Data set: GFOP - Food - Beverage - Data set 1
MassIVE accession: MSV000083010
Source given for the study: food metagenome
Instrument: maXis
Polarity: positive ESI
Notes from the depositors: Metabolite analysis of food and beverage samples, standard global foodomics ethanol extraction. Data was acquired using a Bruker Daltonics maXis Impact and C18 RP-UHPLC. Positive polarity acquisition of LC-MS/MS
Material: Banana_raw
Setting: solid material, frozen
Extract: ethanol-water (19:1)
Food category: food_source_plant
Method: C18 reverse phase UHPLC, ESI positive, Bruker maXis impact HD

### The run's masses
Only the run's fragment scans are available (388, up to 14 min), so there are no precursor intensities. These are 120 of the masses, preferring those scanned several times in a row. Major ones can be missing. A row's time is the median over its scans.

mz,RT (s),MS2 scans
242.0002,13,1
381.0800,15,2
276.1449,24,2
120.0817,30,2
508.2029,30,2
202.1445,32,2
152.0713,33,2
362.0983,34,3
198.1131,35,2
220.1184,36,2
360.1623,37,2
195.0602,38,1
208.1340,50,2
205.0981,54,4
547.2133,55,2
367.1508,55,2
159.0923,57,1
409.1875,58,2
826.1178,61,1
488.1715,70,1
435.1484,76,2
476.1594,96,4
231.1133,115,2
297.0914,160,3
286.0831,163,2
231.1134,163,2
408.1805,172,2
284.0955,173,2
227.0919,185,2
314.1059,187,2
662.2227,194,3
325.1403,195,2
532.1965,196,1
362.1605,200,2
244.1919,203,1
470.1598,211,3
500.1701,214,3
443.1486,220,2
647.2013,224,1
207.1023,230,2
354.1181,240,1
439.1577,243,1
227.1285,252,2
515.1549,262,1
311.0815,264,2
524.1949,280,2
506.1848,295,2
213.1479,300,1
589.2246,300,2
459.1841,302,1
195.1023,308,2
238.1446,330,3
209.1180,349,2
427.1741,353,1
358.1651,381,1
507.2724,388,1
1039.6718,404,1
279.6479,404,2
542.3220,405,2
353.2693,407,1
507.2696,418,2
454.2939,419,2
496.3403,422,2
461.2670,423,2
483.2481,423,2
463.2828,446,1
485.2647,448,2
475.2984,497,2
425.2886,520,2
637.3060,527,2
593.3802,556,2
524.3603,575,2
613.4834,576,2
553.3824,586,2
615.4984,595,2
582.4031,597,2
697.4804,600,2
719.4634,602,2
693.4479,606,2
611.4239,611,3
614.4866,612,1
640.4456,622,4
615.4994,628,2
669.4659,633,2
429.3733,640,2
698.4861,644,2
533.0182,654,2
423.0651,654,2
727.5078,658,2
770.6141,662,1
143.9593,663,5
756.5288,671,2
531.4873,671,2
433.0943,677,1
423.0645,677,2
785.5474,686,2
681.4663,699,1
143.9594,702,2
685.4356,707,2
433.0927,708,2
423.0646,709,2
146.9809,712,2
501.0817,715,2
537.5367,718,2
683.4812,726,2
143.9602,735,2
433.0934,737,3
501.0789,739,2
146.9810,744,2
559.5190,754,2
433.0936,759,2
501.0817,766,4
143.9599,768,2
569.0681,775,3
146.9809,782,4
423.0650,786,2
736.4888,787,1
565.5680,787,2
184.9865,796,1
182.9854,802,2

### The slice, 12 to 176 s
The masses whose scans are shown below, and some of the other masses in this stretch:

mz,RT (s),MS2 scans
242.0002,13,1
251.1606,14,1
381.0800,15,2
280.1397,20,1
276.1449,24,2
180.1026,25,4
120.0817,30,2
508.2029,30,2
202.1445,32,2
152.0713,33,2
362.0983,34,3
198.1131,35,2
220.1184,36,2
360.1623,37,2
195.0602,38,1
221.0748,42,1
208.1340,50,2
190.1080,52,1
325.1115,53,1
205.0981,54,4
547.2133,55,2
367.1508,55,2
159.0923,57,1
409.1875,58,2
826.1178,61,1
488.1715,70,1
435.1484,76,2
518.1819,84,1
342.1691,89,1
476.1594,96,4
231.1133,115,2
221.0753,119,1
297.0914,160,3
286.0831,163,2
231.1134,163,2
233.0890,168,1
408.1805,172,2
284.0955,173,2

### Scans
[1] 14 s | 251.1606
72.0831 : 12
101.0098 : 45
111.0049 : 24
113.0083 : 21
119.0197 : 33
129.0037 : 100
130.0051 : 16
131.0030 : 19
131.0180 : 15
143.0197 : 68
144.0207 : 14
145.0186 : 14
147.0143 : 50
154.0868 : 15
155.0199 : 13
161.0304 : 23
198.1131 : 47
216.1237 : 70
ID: Composition C10H23N2O5+; not identified further. This scan alone may not settle the call. Much of the strong signal is not assigned to this ion.

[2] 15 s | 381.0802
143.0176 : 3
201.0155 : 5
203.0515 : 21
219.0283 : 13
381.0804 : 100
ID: Likely formula C15H18O10 ([M+Na]+, ion C15H18NaO10+). (p = 0.73).
Fragment ions:
  381.0804 precursor
  219.0283 C9H8NaO5+

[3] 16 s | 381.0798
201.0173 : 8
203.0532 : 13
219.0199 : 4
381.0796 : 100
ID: Tentative composition C15H18NaO10+. (p = 0.86).
Fragment ions:
  381.0796 precursor
  203.0532 C6H12NaO6+
  201.0173 C9H6NaO4+

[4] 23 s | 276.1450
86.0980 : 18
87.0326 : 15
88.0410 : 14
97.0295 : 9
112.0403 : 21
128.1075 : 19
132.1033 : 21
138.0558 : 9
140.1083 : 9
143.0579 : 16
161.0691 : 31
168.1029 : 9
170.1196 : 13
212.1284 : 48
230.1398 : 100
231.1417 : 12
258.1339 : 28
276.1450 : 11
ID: Composition C12H22NO6+; not identified further. (p = 1.00). Class: Carboxylic acids and derivatives.
Fragment ions:
  276.1450 precursor
  258.1339 C12H20NO5+
  230.1398 C11H20NO4+
  212.1284 C11H18NO3+
  170.1196 C9H16NO2+
  168.1029 C9H14NO2+
  140.1083 C8H14NO+
  138.0558 C7H8NO2+
  132.1033 C6H14NO2+
  128.1075 C7H14NO+
  112.0403 C5H6NO2+
  97.0295 C5H5O2+

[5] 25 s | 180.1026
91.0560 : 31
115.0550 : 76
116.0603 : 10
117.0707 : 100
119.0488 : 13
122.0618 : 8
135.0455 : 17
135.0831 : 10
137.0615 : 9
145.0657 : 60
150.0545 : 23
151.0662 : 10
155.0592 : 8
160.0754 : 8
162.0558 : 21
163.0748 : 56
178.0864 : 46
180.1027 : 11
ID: Composition C10H14NO2+; not identified further. (p = 1.00). Class: Tetrahydroisoquinolines.
Fragment ions:
  180.1027 precursor
  145.0657 C10H9O+
  137.0615 C8H9O2+
  135.0455 C8H7O2+
  122.0618 C7H8NO+
  117.0707 C9H9+
  115.0550 C9H7+

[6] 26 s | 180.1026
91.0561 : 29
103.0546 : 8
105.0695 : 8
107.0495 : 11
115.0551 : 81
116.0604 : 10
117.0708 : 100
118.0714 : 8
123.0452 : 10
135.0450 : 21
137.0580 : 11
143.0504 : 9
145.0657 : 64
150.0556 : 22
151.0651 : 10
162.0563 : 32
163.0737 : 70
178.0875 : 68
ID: Tentatively Salsolinol, CC1NCCc2cc(O)c(O)cc21 (C10H13NO2, [M+H]+). (p = 0.53). Class: Tetrahydroisoquinolines.
Fragment ions:
  150.0556 C8H8NO2+
  145.0657 C10H9O+
  135.0450 C8H7O2+
  123.0452 C7H7O2+
  117.0708 C9H9+
  115.0551 C9H7+
  107.0495 C7H7O+
  103.0546 C8H7+
Chance of each structure for C10H13NO2 [M+H]+:
  0.53 Salsolinol, CC1NCCc2cc(O)c(O)cc21
  0.04 2,3-dimethyl-2,3-dihydro-1H-indole-5,6-diol, CC1Nc2cc(O)c(O)cc2C1C
  0.43 not listed

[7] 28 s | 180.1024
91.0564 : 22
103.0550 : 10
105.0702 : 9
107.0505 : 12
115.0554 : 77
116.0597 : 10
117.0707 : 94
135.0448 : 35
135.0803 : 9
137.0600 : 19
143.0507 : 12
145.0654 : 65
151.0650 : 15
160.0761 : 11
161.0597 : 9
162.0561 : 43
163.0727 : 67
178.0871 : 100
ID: Composition C10H14NO2+; not identified further. (p = 1.00). Class: Tetrahydroisoquinolines.
Fragment ions:
  145.0654 C10H9O+
  137.0600 C8H9O2+
  135.0448 C8H7O2+
  117.0707 C9H9+
  115.0554 C9H7+
  107.0505 C7H7O+
  105.0702 C8H9+
  103.0550 C8H7+

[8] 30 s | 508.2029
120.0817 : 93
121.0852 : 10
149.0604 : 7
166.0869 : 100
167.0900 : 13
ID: Tentative composition C21H34NO13+. Another ion of the same compound would help confirm this. (p = 0.60).
Fragment ions:
  166.0869 C9H12NO2+
  149.0604 C9H9O2+
  120.0817 C8H10N+

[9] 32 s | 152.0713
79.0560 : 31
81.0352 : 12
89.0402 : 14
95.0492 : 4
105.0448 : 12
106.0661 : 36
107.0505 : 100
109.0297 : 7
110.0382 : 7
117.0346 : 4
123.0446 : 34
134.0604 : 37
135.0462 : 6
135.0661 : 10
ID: Composition C8H10NO2+; not identified further. (p = 1.00).
Fragment ions:
  134.0604 C8H8NO+
  123.0446 C7H7O2+
  117.0346 C8H5O+
  109.0297 C6H5O2+
  107.0505 C7H7O+
  106.0661 C7H8N+
  95.0492 C6H7O+
Chance of each structure for C8H11NO3 [M+H-H2O]+:
  0.34 Norepinephrine, NCC(O)c1ccc(O)c(O)c1
  0.03 2-(2-amino-1-hydroxyethyl)benzene-1,4-diol, NCC(O)c1cc(O)ccc1O
  0.63 not listed

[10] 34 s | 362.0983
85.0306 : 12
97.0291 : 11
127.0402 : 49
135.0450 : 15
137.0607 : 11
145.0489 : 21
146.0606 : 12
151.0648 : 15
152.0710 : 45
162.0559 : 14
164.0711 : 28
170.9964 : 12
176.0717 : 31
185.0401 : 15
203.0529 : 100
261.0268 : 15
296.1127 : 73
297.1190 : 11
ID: Formula candidates: C12H22NNaO8P+, score 0.11. Fragments with one fitting formula: 127.0402 C6H7O3+.

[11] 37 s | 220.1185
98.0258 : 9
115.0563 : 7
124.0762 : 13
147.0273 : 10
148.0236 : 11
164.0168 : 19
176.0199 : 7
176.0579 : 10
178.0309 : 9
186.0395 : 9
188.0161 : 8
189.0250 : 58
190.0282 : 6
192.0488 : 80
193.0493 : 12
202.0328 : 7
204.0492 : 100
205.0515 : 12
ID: Composition C9H18NO5+; not identified further. This scan alone may not settle the call. Much of the strong signal is not assigned to this ion.

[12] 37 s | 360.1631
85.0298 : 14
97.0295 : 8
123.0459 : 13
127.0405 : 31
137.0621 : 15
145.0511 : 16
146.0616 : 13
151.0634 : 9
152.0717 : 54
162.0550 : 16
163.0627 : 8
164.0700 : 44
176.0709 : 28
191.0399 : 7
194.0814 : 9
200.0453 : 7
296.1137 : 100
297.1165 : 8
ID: Tentative composition C14H27NNaO8+. Another ion of the same compound would help confirm this. (p = 0.60).
Fragment ions:
  194.0814 C10H12NO3+
  176.0709 C10H10NO2+
  164.0700 C7H11NNaO2+
  162.0550 C9H8NO2+
  152.0717 C8H10NO2+
  146.0616 C9H8NO+
  145.0511 C6H9O4+
  127.0405 C6H7O3+
  97.0295 C5H5O2+
  85.0298 C4H5O2+

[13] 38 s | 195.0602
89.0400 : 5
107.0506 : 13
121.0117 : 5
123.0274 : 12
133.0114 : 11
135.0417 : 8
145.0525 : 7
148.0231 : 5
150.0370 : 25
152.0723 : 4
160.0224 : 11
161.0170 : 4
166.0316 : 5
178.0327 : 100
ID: Formula candidates: C9H11N2OS+, score 0.76. The first would be C9H10N2OS as [M+H]+. If C9H11N2OS+: assigned ions: 178.0327 C9H8NOS+, 161.0170 C8H5N2S+, 160.0224 C9H6NS+, 148.0231 C8H6NS+, 133.0114 C8H5S+, 123.0274 C7H7S+, 121.0117 C7H5S+, 107.0506 C7H7O+, 89.0400 C7H5+. Precursor loses H2O + NH3 to 160.0224.

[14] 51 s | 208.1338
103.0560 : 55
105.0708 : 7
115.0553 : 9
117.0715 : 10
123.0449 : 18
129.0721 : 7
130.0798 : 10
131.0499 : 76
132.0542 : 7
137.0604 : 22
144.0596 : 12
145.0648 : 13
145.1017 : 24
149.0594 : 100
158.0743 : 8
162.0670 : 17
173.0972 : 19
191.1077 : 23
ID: Composition C12H18NO2+; not identified further. (p = 0.99).
Fragment ions:
  191.1077 C12H15O2+
  173.0972 C12H13O+
  145.1017 C11H13+
  145.0648 C10H9O+
  137.0604 C8H9O2+
  131.0499 C9H7O+
  123.0449 C7H7O2+
  117.0715 C9H9+
  115.0553 C9H7+
  105.0708 C8H9+

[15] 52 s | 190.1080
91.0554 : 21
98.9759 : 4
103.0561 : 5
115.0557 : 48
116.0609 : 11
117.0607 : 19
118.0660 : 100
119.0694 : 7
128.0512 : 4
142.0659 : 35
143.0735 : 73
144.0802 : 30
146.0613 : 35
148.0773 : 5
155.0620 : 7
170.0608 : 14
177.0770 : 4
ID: Tentative composition C8H16NO4+. Much of the strong signal is not assigned to this ion.

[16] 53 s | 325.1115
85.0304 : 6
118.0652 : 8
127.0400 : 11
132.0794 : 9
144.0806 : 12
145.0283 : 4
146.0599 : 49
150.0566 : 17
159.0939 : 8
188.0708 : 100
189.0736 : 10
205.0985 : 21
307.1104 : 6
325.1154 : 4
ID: Fragments with one fitting formula: 127.0400 C6H7O3+, 118.0652 C8H8N+.

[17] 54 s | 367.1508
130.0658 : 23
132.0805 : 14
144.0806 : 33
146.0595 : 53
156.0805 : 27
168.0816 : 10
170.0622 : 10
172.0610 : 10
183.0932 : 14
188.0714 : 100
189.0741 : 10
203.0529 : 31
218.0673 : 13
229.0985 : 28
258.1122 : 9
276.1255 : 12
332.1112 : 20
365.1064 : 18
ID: Tentative composition C17H23N2O7+. This scan alone may not settle the call.

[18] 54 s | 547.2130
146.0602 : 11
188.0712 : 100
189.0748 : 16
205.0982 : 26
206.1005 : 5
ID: Formula candidates: C27H35N2O8S+, score 0.12.

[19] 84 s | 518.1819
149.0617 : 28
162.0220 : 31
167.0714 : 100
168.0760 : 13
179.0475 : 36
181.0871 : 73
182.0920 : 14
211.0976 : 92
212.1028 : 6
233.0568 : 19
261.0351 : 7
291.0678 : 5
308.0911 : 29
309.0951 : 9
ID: Likely formula C21H31N3O10S ([M+H]+, ion C21H32N3O10S+). (p = 0.87).
Fragment ions:
  233.0568 C11H9N2O4+
  211.0976 C11H15O4+
  181.0871 C10H13O3+
  167.0714 C9H11O3+
Chance of each structure for C21H31N3O10S [M+H]+:
  0.22 COc1cc(C(CCO)SCC(NC(=O)CCC(N)C(=O)O)C(=O)NCC(=O)O)cc(OC)c1O (in silico)
  0.78 not listed

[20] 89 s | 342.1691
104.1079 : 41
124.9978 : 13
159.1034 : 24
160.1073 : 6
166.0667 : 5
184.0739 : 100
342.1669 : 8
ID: A weak lead: LPC 5:0, C13H28NO7P, [M+H]+. (p = 0.52).
Fragment ions:
  342.1669 precursor
  184.0739 C5H15NO4P+
  166.0667 C12H8N+
  159.1034 C8H15O3+
  104.1079 C5H14NO+

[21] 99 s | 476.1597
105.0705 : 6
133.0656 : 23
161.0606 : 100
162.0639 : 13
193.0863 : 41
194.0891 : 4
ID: Tentative composition C20H30NO10S+. (p = 0.69).
Fragment ions:
  193.0863 C11H13O3+
  161.0606 C10H9O2+
  133.0656 C9H9O+
  105.0705 C8H9+

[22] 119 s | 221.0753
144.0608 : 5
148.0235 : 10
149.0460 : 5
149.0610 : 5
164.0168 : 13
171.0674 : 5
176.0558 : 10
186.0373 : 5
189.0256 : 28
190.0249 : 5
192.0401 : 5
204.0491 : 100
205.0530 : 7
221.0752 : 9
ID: Likely formula C11H12N2OS ([M+H]+, ion C11H13N2OS+). (p = 0.94).
Fragment ions:
  221.0752 precursor
  204.0491 C11H10NOS+
  189.0256 C10H7NOS+•
  164.0168 C8H6NOS+
  148.0235 C8H6NS+

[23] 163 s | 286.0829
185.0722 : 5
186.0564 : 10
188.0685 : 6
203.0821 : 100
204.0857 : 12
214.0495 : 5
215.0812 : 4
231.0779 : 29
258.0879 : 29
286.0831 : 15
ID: Formula candidates: C14H12N3O4+, score 0.73. The first would be C14H11N3O4 as [M+H]+. If C14H12N3O4+: peaks explained: 258.0879 C13H12N3O3+, 231.0779 C12H11N2O3+, 203.0821 C11H11N2O2+, 186.0564 C11H8NO2+, 185.0722 C11H9N2O+. Precursor loses CO to 258.0879.

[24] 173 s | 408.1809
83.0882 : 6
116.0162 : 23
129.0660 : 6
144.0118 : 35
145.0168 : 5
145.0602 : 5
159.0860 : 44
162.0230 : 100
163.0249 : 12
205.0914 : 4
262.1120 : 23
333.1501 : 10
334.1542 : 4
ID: Likely formula C16H29N3O7S ([M+H]+, ion C16H30N3O7S+). (p = 0.98).
Fragment ions:
  333.1501 C14H25N2O5S+
  262.1120 C11H20NO4S+
  205.0914 C9H17O3S+
  162.0230 C5H8NO3S+
  144.0118 C5H6NO2S+
  129.0660 C5H9N2O2+

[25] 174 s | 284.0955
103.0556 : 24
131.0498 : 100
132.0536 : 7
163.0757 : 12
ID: Composition C13H18NO4S+; not identified further. (p = 1.00).
Fragment ions:
  163.0757 C10H11O2+
  131.0498 C9H7O+
  103.0556 C8H7+

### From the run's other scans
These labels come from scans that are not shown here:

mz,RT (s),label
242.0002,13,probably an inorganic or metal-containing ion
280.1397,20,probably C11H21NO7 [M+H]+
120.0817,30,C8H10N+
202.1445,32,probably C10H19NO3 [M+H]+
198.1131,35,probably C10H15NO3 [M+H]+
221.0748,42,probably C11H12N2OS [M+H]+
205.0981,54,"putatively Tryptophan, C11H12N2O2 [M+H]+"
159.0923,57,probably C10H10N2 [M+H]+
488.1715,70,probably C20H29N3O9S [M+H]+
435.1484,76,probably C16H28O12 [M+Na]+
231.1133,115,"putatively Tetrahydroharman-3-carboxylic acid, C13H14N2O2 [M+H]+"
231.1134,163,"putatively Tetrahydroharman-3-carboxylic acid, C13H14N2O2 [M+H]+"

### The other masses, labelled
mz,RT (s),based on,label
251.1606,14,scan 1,probably C10H23N2O5+ (the spectrum may be mixed)
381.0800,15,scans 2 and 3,probably C15H18O10 [M+Na]+
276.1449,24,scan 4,C12H22NO6+
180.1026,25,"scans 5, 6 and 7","tentatively Salsolinol, C10H13NO2 [M+H]+"
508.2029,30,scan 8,tentatively C21H34NO13+
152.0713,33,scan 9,C8H10NO2+
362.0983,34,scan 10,no label
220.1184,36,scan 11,probably C9H18NO5+ (the spectrum may be mixed)
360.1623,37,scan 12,tentatively C14H27NNaO8+
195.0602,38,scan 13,no label
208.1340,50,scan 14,C12H18NO2+
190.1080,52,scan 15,tentatively C8H16NO4+ (the spectrum may be mixed)
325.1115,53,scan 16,no label
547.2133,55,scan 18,no label
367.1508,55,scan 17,tentatively C17H23N2O7+
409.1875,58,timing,probably [2M+H]+ of the molecule that gives 205.0981 (putatively Tryptophan)
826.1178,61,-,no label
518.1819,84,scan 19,probably C21H31N3O10S [M+H]+
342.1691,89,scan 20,"tentatively LPC 5:0, C13H28NO7P [M+H]+, often an added standard"
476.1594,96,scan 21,tentatively C20H30NO10S+
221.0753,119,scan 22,probably C11H12N2OS [M+H]+
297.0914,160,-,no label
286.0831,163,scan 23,no label
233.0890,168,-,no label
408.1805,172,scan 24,probably C16H29N3O7S [M+H]+
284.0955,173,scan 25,C13H18NO4S+

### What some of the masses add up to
- At 54 s, 2 masses probably come from one molecule, putatively Tryptophan (C11H12N2O2): 205.0981 [M+H]+ and 409.1875 [2M+H]+.